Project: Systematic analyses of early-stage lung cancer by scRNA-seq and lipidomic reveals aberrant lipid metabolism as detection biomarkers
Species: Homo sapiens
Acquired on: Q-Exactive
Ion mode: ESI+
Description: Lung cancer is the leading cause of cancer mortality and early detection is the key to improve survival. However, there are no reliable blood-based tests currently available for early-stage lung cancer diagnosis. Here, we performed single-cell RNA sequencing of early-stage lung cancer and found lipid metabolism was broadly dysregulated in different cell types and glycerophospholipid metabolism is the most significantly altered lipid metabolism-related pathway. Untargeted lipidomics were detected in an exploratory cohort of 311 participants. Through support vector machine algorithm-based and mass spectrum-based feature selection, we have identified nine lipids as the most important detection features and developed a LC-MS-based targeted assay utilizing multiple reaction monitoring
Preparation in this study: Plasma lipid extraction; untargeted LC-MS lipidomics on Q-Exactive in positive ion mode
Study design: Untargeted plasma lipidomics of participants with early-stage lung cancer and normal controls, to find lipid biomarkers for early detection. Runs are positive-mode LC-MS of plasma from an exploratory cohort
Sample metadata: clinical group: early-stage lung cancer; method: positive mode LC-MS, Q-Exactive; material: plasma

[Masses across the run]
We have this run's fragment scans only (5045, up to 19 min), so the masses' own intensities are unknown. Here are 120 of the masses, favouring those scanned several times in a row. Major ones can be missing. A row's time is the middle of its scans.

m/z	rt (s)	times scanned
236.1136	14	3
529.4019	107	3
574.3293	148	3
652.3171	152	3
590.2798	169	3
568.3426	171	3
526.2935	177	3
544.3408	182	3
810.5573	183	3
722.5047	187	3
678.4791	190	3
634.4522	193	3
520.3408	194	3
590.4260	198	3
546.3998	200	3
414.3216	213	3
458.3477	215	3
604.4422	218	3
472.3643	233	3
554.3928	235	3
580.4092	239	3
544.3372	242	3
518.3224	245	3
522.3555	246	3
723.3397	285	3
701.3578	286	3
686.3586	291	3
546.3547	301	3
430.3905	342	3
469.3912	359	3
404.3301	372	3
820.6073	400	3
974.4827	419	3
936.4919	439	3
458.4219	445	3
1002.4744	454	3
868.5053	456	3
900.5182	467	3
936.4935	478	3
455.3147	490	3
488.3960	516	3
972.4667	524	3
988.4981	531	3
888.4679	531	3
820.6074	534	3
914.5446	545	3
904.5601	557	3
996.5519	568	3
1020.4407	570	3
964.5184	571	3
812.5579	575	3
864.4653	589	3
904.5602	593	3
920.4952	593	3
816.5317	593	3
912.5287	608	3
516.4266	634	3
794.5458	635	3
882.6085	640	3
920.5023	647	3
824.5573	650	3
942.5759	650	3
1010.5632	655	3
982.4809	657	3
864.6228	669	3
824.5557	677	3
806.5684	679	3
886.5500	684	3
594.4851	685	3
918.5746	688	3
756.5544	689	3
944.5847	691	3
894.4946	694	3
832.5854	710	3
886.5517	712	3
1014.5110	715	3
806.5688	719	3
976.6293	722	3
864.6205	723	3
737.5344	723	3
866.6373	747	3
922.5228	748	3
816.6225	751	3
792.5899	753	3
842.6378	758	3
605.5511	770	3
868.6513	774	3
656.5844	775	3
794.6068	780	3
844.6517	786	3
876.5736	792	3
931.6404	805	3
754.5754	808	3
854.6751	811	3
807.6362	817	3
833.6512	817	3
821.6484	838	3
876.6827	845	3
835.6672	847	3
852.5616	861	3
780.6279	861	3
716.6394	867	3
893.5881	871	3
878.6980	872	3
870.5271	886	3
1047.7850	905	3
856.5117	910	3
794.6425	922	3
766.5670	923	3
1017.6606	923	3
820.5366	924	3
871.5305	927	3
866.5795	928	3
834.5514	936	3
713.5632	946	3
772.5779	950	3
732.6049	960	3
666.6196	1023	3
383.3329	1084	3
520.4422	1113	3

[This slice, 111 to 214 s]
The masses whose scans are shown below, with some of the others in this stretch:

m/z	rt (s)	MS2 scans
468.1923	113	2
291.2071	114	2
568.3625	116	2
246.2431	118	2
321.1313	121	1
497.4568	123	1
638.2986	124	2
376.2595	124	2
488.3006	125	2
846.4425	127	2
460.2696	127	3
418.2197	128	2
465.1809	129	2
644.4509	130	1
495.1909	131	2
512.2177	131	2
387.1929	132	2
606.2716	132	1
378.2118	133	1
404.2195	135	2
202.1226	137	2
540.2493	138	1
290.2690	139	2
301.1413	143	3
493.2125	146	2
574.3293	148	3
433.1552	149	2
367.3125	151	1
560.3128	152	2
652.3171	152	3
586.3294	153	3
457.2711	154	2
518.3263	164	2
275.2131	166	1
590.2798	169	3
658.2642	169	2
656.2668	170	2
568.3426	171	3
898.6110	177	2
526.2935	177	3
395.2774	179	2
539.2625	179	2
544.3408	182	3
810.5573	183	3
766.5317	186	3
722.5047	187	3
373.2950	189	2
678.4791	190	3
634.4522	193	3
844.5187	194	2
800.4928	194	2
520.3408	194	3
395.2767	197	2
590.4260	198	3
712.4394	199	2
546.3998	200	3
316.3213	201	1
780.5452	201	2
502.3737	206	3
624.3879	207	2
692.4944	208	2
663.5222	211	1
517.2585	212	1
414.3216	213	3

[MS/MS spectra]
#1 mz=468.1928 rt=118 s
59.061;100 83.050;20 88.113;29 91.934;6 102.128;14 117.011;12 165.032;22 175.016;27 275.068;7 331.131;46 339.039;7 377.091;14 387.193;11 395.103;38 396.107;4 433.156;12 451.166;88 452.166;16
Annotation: Losses from the precursor: H2O + NH3 to 433.156. By mass alone: 102.128 C6H16N+, 88.113 C5H14N+, 59.061 C2H7N2+. Tentative formulas, best first: C21H31N3O7P+, score 0.19. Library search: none.

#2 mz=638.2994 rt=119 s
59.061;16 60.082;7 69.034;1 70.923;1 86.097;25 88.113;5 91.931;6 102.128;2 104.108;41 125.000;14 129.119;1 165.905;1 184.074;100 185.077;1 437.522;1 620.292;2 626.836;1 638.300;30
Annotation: By mass alone: 104.108 C5H14NO+, 88.113 C5H14N+, 86.097 C5H12N+, 60.082 C3H10N+, 59.061 C2H7N2+. Possible markers: 104.108 (choline). Formula: undetermined. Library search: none.

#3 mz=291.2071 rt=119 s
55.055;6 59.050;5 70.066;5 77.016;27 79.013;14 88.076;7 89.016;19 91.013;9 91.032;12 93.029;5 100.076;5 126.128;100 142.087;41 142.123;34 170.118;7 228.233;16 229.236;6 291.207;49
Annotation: C17H27N2O2+; most likely C17H26N2O2 as [M+H]+. No structure assigned. Estimated probability 0.88.
Fragment ions: 291.207 C17H27N2O2+ (precursor); 170.118 C9H16NO2+ (loss of C8H11N); 142.123 C8H16NO+ (loss of C9H11NO); 142.087 C7H12NO2+ (loss of C10H15N); 126.128 C8H16N+ (loss of C9H11NO2); 100.076 C5H10NO+ (loss of C12H17NO); 88.076 C4H10NO+; 70.066 C4H8N+; 59.050 C3H7O+; 55.055 C4H7+

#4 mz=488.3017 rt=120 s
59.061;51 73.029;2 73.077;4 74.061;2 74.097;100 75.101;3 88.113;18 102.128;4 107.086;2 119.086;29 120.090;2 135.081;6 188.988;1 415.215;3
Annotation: Tentatively glycocholic acid, CC(CCC(=O)NCC(=O)O)C1CCC2C3C(O)CC4CC(O)CCC4(C)C3CC(O)C12C or a related isomer (C26H43NO6, [M+Na]+). Another ion of the same compound would help confirm this. Estimated probability 0.58.
Fragment ions: 135.081 C9H11O+; 119.086 C9H11+; 102.128 C6H16N+; 88.113 C5H14N+; 74.097 C4H12N+

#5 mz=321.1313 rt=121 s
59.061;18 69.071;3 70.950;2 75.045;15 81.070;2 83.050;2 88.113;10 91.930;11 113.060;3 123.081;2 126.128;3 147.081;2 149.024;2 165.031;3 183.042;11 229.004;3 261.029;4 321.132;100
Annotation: By mass alone: 126.128 C8H16N+, 88.113 C5H14N+, 81.070 C6H9+, 75.045 C3H7O2+, 69.071 C5H9+, 59.061 C2H7N2+. Tentative formulas, best first: C13H17N6O4+, score 0.26. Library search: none.

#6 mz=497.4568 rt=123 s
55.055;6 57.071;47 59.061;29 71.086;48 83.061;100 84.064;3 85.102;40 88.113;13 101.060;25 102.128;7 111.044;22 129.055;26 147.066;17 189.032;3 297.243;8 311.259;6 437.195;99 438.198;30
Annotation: Tentative composition C31H61O4+. Some main peaks are unassigned, so the spectrum may be mixed.

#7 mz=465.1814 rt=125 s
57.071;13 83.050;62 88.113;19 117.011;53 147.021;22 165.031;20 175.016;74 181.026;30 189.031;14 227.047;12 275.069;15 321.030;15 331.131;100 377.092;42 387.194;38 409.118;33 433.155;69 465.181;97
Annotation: Tentative composition C20H35O8P2+. Another ion of the same compound would help confirm this. Estimated probability 0.69.
Fragment ions: 465.181 C20H35O8P2+ (precursor); 433.155 C19H31O7P2+ (loss of CH4O); 409.118 C16H27O8P2+ (loss of C4H8); 377.092 C15H23O7P2+ (loss of C5H12O); 321.030 C11H15O7P2+ (loss of C9H20O); 227.047 C10H12O4P+; 189.031 C7H10O4P+; 181.026 C5H10O5P+; 175.016 C6H8O4P+; 165.031 C5H10O4P+; 147.021 C5H8O3P+; 83.050 C5H7O+; 57.071 C4H9+

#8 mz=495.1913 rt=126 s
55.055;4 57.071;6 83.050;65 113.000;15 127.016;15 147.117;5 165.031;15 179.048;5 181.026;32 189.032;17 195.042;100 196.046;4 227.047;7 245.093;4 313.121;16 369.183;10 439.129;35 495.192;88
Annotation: Losses from the precursor: C4H8 to 439.129. By mass alone: 147.117 C11H15+, 57.071 C4H9+. Tentative formulas, best first: C21H37O9P2+, score 0.29. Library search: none.

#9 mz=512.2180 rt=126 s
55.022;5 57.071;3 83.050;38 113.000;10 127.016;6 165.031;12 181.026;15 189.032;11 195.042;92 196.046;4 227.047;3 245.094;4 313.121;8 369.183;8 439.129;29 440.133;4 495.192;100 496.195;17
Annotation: Losses from the precursor: NH3 to 495.192. Tentative formulas, best first: C21H40NO9P2+, score 0.54. Under C21H40NO9P2+: assigned product ions: 495.192 C21H37O9P2+, 439.129 C17H29O9P2+, 369.183 C19H30O5P+, 313.121 C15H22O5P+, 245.094 C11H18O4P+, 195.042 C6H12O5P+, 189.032 C7H10O4P+, 181.026 C5H10O5P+, 165.031 C5H10O4P+, 127.016 C2H8O4P+, 113.000 CH6O4P+, 83.050 C5H7O+. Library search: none.

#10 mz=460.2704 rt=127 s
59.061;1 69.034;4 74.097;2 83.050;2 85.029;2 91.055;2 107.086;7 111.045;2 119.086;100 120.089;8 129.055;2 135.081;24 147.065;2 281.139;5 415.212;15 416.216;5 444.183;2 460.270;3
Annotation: Losses from the precursor: C2H7N to 415.212. By mass alone: 119.086 C9H11+, 107.086 C8H11+. Formula: undetermined. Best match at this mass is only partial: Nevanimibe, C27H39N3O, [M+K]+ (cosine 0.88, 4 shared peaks).

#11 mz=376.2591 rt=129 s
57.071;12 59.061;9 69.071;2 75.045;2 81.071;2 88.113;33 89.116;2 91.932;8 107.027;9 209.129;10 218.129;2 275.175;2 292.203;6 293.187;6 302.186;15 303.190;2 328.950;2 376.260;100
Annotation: [M+H]+ of C21H33N3O3; best candidate, uncertain: CC(C)(C)C(=O)Nc1cc(NC(=O)C(C)(C)C)cc(NC(=O)C(C)(C)C)c1. Estimated probability 0.63. Class: Benzene and substituted derivatives.
Fragment ions: 376.260 C21H34N3O3+ (precursor); 302.186 C17H24N3O2+ (loss of C4H10O); 293.187 C16H25N2O3+ (loss of C5H9N); 292.203 C16H26N3O2+ (loss of C5H8O); 218.129 C12H16N3O+ (loss of C9H18O2); 209.129 C11H17N2O2+ (loss of C10H17NO); 88.113 C5H14N+; 81.071 C6H9+; 75.045 C3H7O2+; 69.071 C5H9+; 59.061 C2H7N2+; 57.071 C4H9+
Candidates for C21H33N3O3 [M+H]+, with the chance of each: CC(C)(C)C(=O)Nc1cc(NC(=O)C(C)(C)C)cc(NC(=O)C(C)(C)C)c1 (63%); CC(C)(C)C(=O)Nc1cccc(NC(=O)C(C)(C)C)c1NC(=O)C(C)(C)C (4%); N-[3,5-bis(2-methylbutanoylamino)phenyl]-2-methylbutanamide, CCC(C)C(=O)Nc1cc(NC(=O)C(C)CC)cc(NC(=O)C(C)CC)c1 (4%); CC(C)CC(=O)Nc1cc(NC(=O)C(C)(C)C)cc(NC(=O)C(C)(C)C)c1 (3%); something else (26%)

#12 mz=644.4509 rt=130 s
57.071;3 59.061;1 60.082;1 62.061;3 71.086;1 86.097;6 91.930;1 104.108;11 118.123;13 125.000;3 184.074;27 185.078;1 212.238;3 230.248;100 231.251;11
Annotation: By mass alone: 118.123 C6H16NO+, 104.108 C5H14NO+, 86.097 C5H12N+. Tentative formulas, best first: C36H63NNaO7+, score 0.12. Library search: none.

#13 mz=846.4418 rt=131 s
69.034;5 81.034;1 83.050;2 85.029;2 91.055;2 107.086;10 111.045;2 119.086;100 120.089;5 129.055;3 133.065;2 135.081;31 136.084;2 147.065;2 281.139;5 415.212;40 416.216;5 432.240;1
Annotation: By mass alone: 119.086 C9H11+, 107.086 C8H11+, 69.034 C4H5O+. Formula: undetermined. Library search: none.

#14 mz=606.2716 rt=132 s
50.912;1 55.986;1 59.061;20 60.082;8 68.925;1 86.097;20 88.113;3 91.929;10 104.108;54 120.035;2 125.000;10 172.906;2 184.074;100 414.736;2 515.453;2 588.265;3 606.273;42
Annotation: By mass alone: 104.108 C5H14NO+, 86.097 C5H12N+, 60.082 C3H10N+, 59.061 C2H7N2+. Possible markers: 104.108 (choline). Formula: undetermined. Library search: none.

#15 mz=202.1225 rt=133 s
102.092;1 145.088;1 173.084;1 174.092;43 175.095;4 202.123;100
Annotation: [M+H]+ of C13H15NO; best candidate, uncertain: 6-ethoxy-2,4-dimethylquinoline, CCOc1ccc2nc(C)cc(C)c2c1. Estimated probability 0.67.
Fragment ions: 202.123 C13H16NO+ (precursor); 174.092 C11H12NO+ (loss of C2H4)
Candidates for C13H15NO [M+H]+, with the chance of each: 6-ethoxy-2,4-dimethylquinoline, CCOc1ccc2nc(C)cc(C)c2c1 (67%); something else (33%)

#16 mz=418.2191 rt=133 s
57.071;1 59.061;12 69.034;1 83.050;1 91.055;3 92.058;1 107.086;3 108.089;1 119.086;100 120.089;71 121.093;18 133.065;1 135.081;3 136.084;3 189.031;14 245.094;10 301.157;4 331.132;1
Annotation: By mass alone: 119.086 C9H11+, 59.061 C2H7N2+. Tentative formulas, best first: C18H32N3O8+, score 0.11. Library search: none.

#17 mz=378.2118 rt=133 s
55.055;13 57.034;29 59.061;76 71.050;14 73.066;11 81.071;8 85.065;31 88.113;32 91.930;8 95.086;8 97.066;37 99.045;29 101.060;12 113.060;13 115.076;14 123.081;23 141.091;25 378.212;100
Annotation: Tentative composition C17H32NO8+. This scan alone may not settle the call. Estimated probability 0.89.
Fragment ions: 378.212 C17H32NO8+ (precursor); 141.091 C8H13O2+; 123.081 C8H11O+; 115.076 C6H11O2+; 113.060 C6H9O2+; 101.060 C5H9O2+; 99.045 C5H7O2+; 97.066 C6H9O+; 95.086 C7H11+; 85.065 C5H9O+; 81.071 C6H9+; 73.066 C4H9O+; 71.050 C4H7O+; 57.034 C3H5O+; 55.055 C4H7+

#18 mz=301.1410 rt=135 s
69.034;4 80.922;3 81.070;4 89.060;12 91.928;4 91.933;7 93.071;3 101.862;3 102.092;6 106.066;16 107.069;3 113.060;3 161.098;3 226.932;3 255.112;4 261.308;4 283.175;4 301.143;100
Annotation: Tentative composition C16H22NaO4+. This spectrum alone may not be enough to confirm it.

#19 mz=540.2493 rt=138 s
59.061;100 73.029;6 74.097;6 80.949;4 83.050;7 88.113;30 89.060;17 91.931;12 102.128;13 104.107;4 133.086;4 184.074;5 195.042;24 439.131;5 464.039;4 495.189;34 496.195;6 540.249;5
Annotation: By mass alone: 102.128 C6H16N+, 89.060 C4H9O2+, 88.113 C5H14N+, 74.097 C4H12N+, 73.029 C3H5O2+, 59.061 C2H7N2+. Possible markers: 89.060 (polyethylene glycol unit). Formula: undetermined. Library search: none.

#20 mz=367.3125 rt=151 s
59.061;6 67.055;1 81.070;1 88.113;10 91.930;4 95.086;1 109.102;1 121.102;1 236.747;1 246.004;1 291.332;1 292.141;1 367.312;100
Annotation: By mass alone: 121.102 C9H13+, 109.102 C8H13+, 95.086 C7H11+, 88.113 C5H14N+, 81.070 C6H9+, 67.055 C5H7+, 59.061 C2H7N2+. Formula: undetermined. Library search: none.

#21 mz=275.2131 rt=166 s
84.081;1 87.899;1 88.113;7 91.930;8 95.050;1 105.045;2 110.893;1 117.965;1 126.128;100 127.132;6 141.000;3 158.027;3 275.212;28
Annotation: Likely Ropivacaine, CCCN1CCCCC1C(=O)Nc1c(C)cccc1C (C17H26N2O, [M+H]+). Estimated probability 0.77.
Fragment ions: 275.212 C17H27N2O+ (precursor); 126.128 C8H16N+ (loss of C9H11NO); 88.113 C5H14N+ (loss of C12H13NO)
Candidates for C17H26N2O [M+H]+, with the chance of each: Ropivacaine, CCCN1CCCCC1C(=O)Nc1c(C)cccc1C (77%); something else (23%)

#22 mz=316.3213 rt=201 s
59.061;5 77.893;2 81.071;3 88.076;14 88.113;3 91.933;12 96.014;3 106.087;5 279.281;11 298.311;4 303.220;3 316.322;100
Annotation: Composition C19H42NO2+; not identified further.

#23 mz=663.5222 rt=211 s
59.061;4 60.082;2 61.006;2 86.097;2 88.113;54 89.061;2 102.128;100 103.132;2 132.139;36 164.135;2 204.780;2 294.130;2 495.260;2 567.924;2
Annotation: By mass alone: 132.139 C7H18NO+, 102.128 C6H16N+, 88.113 C5H14N+. Tentative formulas, best first: C39H72N2O4P+, score 0.09. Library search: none.

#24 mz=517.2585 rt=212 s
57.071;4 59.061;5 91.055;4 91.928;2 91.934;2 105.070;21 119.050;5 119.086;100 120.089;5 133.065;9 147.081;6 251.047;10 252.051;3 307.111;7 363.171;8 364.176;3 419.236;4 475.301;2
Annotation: Tentative composition C32H37O6+. Another ion of the same compound would help confirm this. Estimated probability 0.68.
Fragment ions: 147.081 C10H11O+; 133.065 C9H9O+; 119.086 C9H11+; 119.050 C8H7O+; 105.070 C8H9+; 91.055 C7H7+

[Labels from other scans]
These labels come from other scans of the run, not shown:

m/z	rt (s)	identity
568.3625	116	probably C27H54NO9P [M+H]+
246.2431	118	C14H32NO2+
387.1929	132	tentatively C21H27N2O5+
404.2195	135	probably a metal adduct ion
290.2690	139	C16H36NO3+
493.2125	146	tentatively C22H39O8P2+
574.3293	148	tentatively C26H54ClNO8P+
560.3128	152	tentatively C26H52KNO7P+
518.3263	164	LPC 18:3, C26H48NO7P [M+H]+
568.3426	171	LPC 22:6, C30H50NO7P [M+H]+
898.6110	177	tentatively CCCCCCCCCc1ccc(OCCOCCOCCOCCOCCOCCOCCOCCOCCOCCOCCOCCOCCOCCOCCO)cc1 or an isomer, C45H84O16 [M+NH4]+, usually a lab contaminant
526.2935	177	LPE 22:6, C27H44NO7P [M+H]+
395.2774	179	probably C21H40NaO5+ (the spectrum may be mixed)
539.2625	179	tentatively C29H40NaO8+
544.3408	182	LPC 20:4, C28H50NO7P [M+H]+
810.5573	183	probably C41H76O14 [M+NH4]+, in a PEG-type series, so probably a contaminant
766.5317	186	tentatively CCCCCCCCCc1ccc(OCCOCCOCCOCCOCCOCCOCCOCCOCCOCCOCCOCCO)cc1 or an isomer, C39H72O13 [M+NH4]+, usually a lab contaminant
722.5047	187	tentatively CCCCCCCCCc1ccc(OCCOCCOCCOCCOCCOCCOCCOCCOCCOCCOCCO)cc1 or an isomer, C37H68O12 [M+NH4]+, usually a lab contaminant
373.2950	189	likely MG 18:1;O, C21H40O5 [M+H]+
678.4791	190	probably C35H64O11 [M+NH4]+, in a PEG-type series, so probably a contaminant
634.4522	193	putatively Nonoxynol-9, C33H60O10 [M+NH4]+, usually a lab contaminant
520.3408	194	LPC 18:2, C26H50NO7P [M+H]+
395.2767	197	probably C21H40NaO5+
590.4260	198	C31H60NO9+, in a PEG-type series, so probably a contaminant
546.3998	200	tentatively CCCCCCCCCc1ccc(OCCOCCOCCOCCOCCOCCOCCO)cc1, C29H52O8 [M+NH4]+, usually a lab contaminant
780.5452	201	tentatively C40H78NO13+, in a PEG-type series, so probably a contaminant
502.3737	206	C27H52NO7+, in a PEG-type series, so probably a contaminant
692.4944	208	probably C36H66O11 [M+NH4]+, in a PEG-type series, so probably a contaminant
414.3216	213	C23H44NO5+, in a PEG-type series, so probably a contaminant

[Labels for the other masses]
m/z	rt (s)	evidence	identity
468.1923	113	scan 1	unknown
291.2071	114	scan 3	probably C17H26N2O2 [M+H]+
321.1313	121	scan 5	unknown
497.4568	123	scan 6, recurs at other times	tentatively C31H61O4+ (the spectrum may be mixed) (perhaps background, or a peak's tail)
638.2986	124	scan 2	unknown
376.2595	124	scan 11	tentatively CC(C)(C)C(=O)Nc1cc(NC(=O)C(C)(C)C)cc(NC(=O)C(C)(C)C)c1, C21H33N3O3 [M+H]+, usually a lab contaminant
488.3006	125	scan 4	tentatively glycocholic acid or an isomer, C26H43NO6 [M+Na]+
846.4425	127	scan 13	unknown
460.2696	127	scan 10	unknown
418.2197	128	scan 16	unknown
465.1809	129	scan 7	tentatively C20H35O8P2+
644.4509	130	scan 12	unknown
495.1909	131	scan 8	unknown
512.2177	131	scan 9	unknown
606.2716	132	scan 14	unknown
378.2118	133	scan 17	tentatively C17H32NO8+
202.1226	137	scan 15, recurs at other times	tentatively 6-ethoxy-2,4-dimethylquinoline, C13H15NO [M+H]+ (perhaps background, or a peak's tail)
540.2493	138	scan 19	unknown
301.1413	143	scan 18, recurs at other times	tentatively C16H22NaO4+ (perhaps background, or a peak's tail)
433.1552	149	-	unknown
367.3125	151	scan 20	unknown
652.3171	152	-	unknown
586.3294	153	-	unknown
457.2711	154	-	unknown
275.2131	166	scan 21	likely Ropivacaine, C17H26N2O [M+H]+
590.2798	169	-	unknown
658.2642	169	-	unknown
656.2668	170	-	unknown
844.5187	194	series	probably a PEG-type polymer or detergent, in a series 44.026 Da apart in neutral mass
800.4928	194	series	probably a PEG-type polymer or detergent, in a series 44.026 Da apart in neutral mass
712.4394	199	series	probably a PEG-type polymer or detergent, in a series 44.026 Da apart in neutral mass
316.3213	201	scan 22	probably C19H42NO2+
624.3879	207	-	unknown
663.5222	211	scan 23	unknown
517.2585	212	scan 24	tentatively C32H37O6+